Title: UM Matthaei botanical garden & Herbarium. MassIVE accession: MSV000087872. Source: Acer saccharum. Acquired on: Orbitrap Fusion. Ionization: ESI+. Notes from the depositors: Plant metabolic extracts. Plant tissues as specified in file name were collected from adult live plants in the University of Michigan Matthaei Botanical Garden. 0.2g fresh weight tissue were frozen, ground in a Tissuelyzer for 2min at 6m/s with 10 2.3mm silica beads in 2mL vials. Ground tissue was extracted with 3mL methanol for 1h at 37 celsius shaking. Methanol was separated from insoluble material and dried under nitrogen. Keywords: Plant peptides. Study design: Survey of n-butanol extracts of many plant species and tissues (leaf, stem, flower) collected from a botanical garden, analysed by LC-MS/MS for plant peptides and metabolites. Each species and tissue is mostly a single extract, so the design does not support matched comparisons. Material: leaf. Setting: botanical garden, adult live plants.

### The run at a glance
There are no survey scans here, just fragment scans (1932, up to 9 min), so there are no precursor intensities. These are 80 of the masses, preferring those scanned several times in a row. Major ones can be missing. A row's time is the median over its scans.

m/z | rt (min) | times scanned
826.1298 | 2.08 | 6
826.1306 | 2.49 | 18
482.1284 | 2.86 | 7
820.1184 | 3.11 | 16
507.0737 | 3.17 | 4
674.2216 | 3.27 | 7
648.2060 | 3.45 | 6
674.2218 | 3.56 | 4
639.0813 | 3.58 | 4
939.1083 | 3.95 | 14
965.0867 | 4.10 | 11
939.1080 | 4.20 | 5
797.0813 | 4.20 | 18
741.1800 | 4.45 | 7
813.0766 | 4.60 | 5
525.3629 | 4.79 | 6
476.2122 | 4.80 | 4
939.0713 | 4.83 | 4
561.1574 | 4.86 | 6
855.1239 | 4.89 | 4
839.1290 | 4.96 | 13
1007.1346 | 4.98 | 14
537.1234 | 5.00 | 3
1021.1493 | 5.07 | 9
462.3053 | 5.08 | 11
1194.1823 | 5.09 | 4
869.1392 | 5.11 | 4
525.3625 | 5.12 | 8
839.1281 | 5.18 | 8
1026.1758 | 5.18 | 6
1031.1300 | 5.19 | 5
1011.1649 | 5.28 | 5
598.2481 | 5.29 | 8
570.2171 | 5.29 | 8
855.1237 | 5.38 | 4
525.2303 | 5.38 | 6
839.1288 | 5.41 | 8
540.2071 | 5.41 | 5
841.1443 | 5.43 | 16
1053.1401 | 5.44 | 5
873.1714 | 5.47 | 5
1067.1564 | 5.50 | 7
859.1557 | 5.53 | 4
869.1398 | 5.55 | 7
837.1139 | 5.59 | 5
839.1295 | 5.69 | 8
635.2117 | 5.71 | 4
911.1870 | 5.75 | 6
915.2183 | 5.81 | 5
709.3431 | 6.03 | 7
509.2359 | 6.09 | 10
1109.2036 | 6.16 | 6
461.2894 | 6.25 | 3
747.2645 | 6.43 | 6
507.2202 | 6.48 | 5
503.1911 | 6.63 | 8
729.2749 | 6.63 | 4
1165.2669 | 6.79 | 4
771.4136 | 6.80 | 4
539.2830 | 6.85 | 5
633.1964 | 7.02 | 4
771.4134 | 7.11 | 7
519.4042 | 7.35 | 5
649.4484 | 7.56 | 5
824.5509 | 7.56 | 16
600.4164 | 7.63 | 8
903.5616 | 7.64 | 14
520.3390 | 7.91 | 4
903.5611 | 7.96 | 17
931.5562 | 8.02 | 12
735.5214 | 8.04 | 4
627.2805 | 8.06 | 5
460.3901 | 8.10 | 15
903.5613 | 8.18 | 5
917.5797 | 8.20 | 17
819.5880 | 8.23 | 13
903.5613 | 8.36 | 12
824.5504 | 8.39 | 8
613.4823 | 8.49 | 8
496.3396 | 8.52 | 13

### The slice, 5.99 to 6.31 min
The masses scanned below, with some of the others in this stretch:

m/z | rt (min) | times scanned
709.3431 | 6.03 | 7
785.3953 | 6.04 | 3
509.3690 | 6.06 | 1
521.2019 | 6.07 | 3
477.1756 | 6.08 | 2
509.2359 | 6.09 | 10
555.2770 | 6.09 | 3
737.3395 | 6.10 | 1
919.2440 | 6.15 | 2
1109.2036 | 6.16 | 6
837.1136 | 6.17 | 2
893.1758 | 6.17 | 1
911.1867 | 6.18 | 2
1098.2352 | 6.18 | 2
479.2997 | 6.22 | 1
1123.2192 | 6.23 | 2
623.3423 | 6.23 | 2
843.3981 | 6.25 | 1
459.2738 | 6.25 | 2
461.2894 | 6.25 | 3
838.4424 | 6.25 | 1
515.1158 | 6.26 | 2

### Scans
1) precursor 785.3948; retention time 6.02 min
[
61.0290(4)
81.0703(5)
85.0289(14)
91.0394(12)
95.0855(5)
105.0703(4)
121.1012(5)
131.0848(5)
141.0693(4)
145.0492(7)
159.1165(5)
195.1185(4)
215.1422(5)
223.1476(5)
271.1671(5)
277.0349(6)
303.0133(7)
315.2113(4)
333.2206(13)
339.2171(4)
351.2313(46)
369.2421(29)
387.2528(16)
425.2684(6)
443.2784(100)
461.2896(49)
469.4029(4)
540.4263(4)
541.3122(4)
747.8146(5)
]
Best ion formula, uncertain: C39H61O16+.
Peak assignments:
- 469.4029 = C32H53O2+
- 461.2896 = C27H41O6+
- 443.2784 = C27H39O5+
- 425.2684 = C27H37O4+
- 387.2528 = C24H35O4+
- 369.2421 = C24H33O3+
- 351.2313 = C24H31O2+
- 339.2171 = C19H31O5+
- 333.2206 = C24H29O+
- 277.0349 = C13H9O7+
- 223.1476 = C17H19+
- 215.1422 = C15H19O+
- 159.1165 = C12H15+
- 145.0492 = C6H9O4+
- 141.0693 = C11H9+
- 131.0848 = C10H11+
- 121.1012 = C9H13+
- 105.0703 = C8H9+
- 95.0855 = C7H11+
- 91.0394 = C3H7O3+
- 85.0289 = C4H5O2+
- 81.0703 = C6H9+
- 61.0290 = C2H5O2+

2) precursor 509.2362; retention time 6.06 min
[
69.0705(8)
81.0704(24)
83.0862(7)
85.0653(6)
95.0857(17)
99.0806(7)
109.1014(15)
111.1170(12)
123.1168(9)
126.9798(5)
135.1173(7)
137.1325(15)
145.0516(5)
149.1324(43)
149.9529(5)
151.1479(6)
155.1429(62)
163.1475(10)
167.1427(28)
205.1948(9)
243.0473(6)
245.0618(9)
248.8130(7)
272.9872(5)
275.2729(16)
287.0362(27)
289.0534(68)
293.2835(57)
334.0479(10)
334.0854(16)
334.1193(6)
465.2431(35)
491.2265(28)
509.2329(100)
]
Best ion formula, uncertain: C24H38NaO10+.
Peak assignments:
- 509.2329 = C24H38NaO10+ precursor
- 491.2265 = C24H36NaO9+ loss of H2O
- 293.2835 = C20H37O+
- 289.0534 = C9H14NaO9+
- 287.0362 = C9H12NaO9+
- 275.2729 = C20H35+
- 243.0473 = C8H12NaO7+
- 205.1948 = C15H25+
- 167.1427 = C11H19O+
- 163.1475 = C12H19+
- 155.1429 = C10H19O+
- 151.1479 = C11H19+
- 149.1324 = C11H17+
- 137.1325 = C10H17+
- 135.1173 = C10H15+
- 123.1168 = C9H15+
- 111.1170 = C8H15+
- 109.1014 = C8H13+
- 99.0806 = C6H11O+
- 95.0857 = C7H11+
- 85.0653 = C5H9O+
- 83.0862 = C6H11+
- 81.0704 = C6H9+
- 69.0705 = C5H9+

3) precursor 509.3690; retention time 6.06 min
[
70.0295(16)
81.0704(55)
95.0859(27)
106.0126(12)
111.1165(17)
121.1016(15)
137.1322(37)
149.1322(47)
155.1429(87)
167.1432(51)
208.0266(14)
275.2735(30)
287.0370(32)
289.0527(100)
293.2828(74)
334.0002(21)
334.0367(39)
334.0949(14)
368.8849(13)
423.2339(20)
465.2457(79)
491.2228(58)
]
By mass alone: 167.1432 C11H19O+, 149.1322 C11H17+, 137.1322 C10H17+, 121.1016 C9H13+, 111.1165 C8H15+, 95.0859 C7H11+, 81.0704 C6H9+, 70.0295 C3H4NO+.

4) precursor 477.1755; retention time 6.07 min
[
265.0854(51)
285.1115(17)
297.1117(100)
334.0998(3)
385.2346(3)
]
The ion is C24H29O10+.
Peak assignments:
- 297.1117 = C18H17O4+
- 285.1115 = C17H17O4+
- 265.0854 = C17H13O3+

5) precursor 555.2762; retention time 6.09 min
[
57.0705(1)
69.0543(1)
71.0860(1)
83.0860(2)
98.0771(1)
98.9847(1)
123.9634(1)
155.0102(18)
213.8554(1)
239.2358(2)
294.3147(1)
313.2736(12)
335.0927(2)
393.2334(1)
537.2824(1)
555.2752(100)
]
Best ion formula, uncertain: C26H44NaO11+. This scan alone may not settle the call.
Peak assignments:
- 555.2752 = C26H44NaO11+ precursor
- 313.2736 = C19H37O3+
- 239.2358 = C16H31O+
- 83.0860 = C6H11+
- 71.0860 = C5H11+
- 57.0705 = C4H9+

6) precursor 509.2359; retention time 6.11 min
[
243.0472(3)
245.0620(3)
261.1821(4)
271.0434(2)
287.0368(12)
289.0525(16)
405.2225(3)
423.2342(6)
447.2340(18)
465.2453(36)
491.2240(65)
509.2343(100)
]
Ion C24H38NaO10+, likely [M+Na]+ of C24H38O10; structure open.
Peak assignments:
- 509.2343 = C24H38NaO10+ precursor
- 491.2240 = C24H36NaO9+ loss of H2O
- 465.2453 = C23H38NaO8+ loss of CO2
- 447.2340 = C23H36NaO7+ loss of CH2O3
- 423.2342 = C21H36NaO7+ loss of C3H2O3
- 289.0525 = C9H14NaO9+
- 287.0368 = C9H12NaO9+
- 261.1821 = C15H26NaO2+
- 245.0620 = C8H14NaO7+
- 243.0472 = C8H12NaO7+

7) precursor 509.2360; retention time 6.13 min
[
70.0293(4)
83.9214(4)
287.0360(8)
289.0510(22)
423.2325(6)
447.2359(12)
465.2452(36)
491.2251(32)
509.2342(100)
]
Ion C24H38NaO10+, likely [M+Na]+ of C24H38O10; structure open.
Peak assignments:
- 509.2342 = C24H38NaO10+ precursor
- 491.2251 = C24H36NaO9+ loss of H2O
- 465.2452 = C23H38NaO8+ loss of CO2
- 447.2359 = C23H36NaO7+ loss of CH2O3
- 287.0360 = C9H12NaO9+

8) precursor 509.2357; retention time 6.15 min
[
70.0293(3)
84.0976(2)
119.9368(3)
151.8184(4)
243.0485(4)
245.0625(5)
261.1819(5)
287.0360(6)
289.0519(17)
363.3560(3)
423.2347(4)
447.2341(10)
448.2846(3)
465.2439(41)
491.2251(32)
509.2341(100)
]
Ion C24H38NaO10+, likely [M+Na]+ of C24H38O10; structure open.
Peak assignments:
- 509.2341 = C24H38NaO10+ precursor
- 491.2251 = C24H36NaO9+ loss of H2O
- 465.2439 = C23H38NaO8+ loss of CO2
- 447.2341 = C23H36NaO7+ loss of CH2O3
- 423.2347 = C21H36NaO7+ loss of C3H2O3
- 289.0519 = C9H14NaO9+
- 287.0360 = C9H12NaO9+
- 261.1819 = C15H26NaO2+
- 245.0625 = C8H14NaO7+
- 243.0485 = C8H12NaO7+

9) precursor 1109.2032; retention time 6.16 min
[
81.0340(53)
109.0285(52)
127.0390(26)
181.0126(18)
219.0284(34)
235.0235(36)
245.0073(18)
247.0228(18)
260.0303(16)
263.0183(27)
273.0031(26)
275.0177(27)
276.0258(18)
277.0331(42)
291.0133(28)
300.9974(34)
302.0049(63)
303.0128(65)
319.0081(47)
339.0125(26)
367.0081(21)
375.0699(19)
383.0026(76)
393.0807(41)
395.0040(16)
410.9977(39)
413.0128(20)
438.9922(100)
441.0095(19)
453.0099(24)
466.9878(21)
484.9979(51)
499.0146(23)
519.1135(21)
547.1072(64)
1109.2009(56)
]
By mass alone: 109.0285 C6H5O2+, 81.0340 C5H5O+.

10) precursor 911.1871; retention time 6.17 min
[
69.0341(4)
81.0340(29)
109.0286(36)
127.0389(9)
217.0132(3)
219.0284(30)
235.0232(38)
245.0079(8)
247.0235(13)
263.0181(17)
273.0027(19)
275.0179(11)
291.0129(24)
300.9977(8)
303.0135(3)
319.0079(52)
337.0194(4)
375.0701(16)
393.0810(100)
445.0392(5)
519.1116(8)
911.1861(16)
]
By mass alone: 109.0286 C6H5O2+, 81.0340 C5H5O+.

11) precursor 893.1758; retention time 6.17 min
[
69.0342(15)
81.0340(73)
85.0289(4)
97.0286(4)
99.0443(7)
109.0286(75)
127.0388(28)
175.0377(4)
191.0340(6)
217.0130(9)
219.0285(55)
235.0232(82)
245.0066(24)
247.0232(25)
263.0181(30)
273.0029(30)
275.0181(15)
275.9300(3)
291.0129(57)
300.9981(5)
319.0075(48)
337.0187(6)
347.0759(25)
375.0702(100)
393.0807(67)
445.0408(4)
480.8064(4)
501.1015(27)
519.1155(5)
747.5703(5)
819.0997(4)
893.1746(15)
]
Best ion formula, uncertain: C42H37O22+.
Peak assignments:
- 893.1746 = C42H37O22+ precursor
- 519.1155 = C24H23O13+
- 501.1015 = C24H21O12+
- 393.0807 = C18H17O10+
- 375.0702 = C18H15O9+
- 347.0759 = C17H15O8+
- 337.0187 = C14H9O10+
- 291.0129 = C13H7O8+
- 275.0181 = C13H7O7+
- 263.0181 = C12H7O7+
- 247.0232 = C12H7O6+
- 235.0232 = C11H7O6+
- 219.0285 = C11H7O5+
- 191.0340 = C10H7O4+
- 109.0286 = C6H5O2+
- 99.0443 = C5H7O2+
- 97.0286 = C5H5O2+
- 85.0289 = C4H5O2+
- 81.0340 = C5H5O+
- 69.0342 = C4H5O+

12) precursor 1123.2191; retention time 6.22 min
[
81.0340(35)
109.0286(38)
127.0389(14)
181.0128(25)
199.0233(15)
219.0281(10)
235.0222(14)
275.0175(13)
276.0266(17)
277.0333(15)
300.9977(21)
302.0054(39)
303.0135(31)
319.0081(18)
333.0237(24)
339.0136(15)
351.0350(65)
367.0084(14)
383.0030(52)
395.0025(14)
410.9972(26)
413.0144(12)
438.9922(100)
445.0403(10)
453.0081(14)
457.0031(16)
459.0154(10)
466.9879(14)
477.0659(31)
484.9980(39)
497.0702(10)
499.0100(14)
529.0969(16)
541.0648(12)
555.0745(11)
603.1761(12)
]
By mass alone: 109.0286 C6H5O2+, 81.0340 C5H5O+.

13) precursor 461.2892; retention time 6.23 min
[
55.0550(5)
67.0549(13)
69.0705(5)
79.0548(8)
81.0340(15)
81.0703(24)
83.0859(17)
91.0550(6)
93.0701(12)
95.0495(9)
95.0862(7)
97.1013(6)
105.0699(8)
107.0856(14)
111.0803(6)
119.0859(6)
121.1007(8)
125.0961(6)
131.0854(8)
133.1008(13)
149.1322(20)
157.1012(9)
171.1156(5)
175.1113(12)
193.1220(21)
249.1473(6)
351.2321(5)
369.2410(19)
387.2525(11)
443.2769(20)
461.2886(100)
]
Best ion formula, uncertain: C27H41O6+.
Peak assignments:
- 461.2886 = C27H41O6+ precursor
- 443.2769 = C27H39O5+ loss of H2O
- 387.2525 = C24H35O4+ loss of C3H6O2
- 369.2410 = C24H33O3+ loss of C3H8O3
- 351.2321 = C24H31O2+
- 249.1473 = C15H21O3+
- 193.1220 = C12H17O2+
- 175.1113 = C12H15O+
- 157.1012 = C12H13+
- 149.1322 = C11H17+
- 133.1008 = C10H13+
- 131.0854 = C10H11+
- 125.0961 = C8H13O+
- 121.1007 = C9H13+
- 119.0859 = C9H11+
- 111.0803 = C7H11O+
- 107.0856 = C8H11+
- 105.0699 = C8H9+
- 97.1013 = C7H13+
- 95.0862 = C7H11+
- 95.0495 = C6H7O+
- 93.0701 = C7H9+
- 91.0550 = C7H7+
- 83.0859 = C6H11+
- 81.0703 = C6H9+
- 81.0340 = C5H5O+
- 79.0548 = C6H7+
- 69.0705 = C5H9+
- 67.0549 = C5H7+
- 55.0550 = C4H7+

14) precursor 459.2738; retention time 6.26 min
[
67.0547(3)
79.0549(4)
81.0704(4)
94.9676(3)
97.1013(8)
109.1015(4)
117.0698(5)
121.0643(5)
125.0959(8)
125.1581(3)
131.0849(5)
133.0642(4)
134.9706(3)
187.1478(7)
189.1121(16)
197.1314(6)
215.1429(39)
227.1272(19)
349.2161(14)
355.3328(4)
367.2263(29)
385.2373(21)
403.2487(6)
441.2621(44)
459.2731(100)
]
Best ion formula, uncertain: C27H39O6+.
Peak assignments:
- 459.2731 = C27H39O6+ precursor
- 441.2621 = C27H37O5+ loss of H2O
- 403.2487 = C24H35O5+ loss of C3H4O
- 385.2373 = C24H33O4+ loss of C3H6O2
- 367.2263 = C24H31O3+ loss of C3H8O3
- 349.2161 = C24H29O2+
- 227.1272 = C12H19O4+
- 215.1429 = C15H19O+
- 189.1121 = C9H17O4+
- 187.1478 = C14H19+
- 133.0642 = C9H9O+
- 131.0849 = C10H11+
- 125.0959 = C8H13O+
- 121.0643 = C8H9O+
- 117.0698 = C9H9+
- 109.1015 = C8H13+
- 97.1013 = C7H13+
- 81.0704 = C6H9+
- 79.0549 = C6H7+
- 67.0547 = C5H7+

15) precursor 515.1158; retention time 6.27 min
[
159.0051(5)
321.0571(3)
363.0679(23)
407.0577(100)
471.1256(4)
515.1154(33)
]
Ion C23H24NaO12+, likely [M+Na]+ of C23H24O12; structure open.
Peak assignments:
- 515.1154 = C23H24NaO12+ precursor
- 407.0577 = C16H16NaO11+
- 363.0679 = C15H16NaO9+
- 159.0051 = C7H4NaO3+

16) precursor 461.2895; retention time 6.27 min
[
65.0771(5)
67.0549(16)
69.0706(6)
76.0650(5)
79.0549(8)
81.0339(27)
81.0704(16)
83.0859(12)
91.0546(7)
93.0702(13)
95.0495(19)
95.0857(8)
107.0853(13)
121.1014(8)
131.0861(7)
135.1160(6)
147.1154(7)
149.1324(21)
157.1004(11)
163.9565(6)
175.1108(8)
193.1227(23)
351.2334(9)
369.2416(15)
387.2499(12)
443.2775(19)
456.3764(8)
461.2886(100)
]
Best ion formula, uncertain: C27H41O6+.
Peak assignments:
- 461.2886 = C27H41O6+ precursor
- 443.2775 = C27H39O5+ loss of H2O
- 369.2416 = C24H33O3+ loss of C3H8O3
- 351.2334 = C24H31O2+
- 193.1227 = C12H17O2+
- 175.1108 = C12H15O+
- 157.1004 = C12H13+
- 149.1324 = C11H17+
- 135.1160 = C10H15+
- 131.0861 = C10H11+
- 121.1014 = C9H13+
- 107.0853 = C8H11+
- 95.0857 = C7H11+
- 95.0495 = C6H7O+
- 93.0702 = C7H9+
- 91.0546 = C7H7+
- 83.0859 = C6H11+
- 81.0704 = C6H9+
- 81.0339 = C5H5O+
- 79.0549 = C6H7+
- 69.0706 = C5H9+
- 67.0549 = C5H7+

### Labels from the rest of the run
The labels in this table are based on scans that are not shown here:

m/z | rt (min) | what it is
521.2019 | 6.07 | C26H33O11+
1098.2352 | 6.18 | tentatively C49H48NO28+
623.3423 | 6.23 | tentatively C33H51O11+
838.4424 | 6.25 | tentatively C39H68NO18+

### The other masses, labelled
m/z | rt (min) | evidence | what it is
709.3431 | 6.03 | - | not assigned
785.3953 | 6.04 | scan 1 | tentatively C39H61O16+
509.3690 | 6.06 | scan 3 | not assigned
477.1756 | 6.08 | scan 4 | C24H29O10+
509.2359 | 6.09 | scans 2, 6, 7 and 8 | probably C24H38O10 [M+Na]+
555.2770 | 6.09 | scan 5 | tentatively C26H44NaO11+
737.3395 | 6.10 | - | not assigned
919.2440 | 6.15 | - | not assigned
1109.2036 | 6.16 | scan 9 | not assigned
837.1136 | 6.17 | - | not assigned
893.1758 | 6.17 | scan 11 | tentatively C42H37O22+
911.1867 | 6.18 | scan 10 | not assigned
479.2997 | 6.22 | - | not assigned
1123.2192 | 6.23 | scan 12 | not assigned
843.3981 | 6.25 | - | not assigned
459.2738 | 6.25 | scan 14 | tentatively C27H39O6+
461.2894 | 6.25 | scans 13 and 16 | tentatively C27H41O6+
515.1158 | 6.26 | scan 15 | probably C23H24O12 [M+Na]+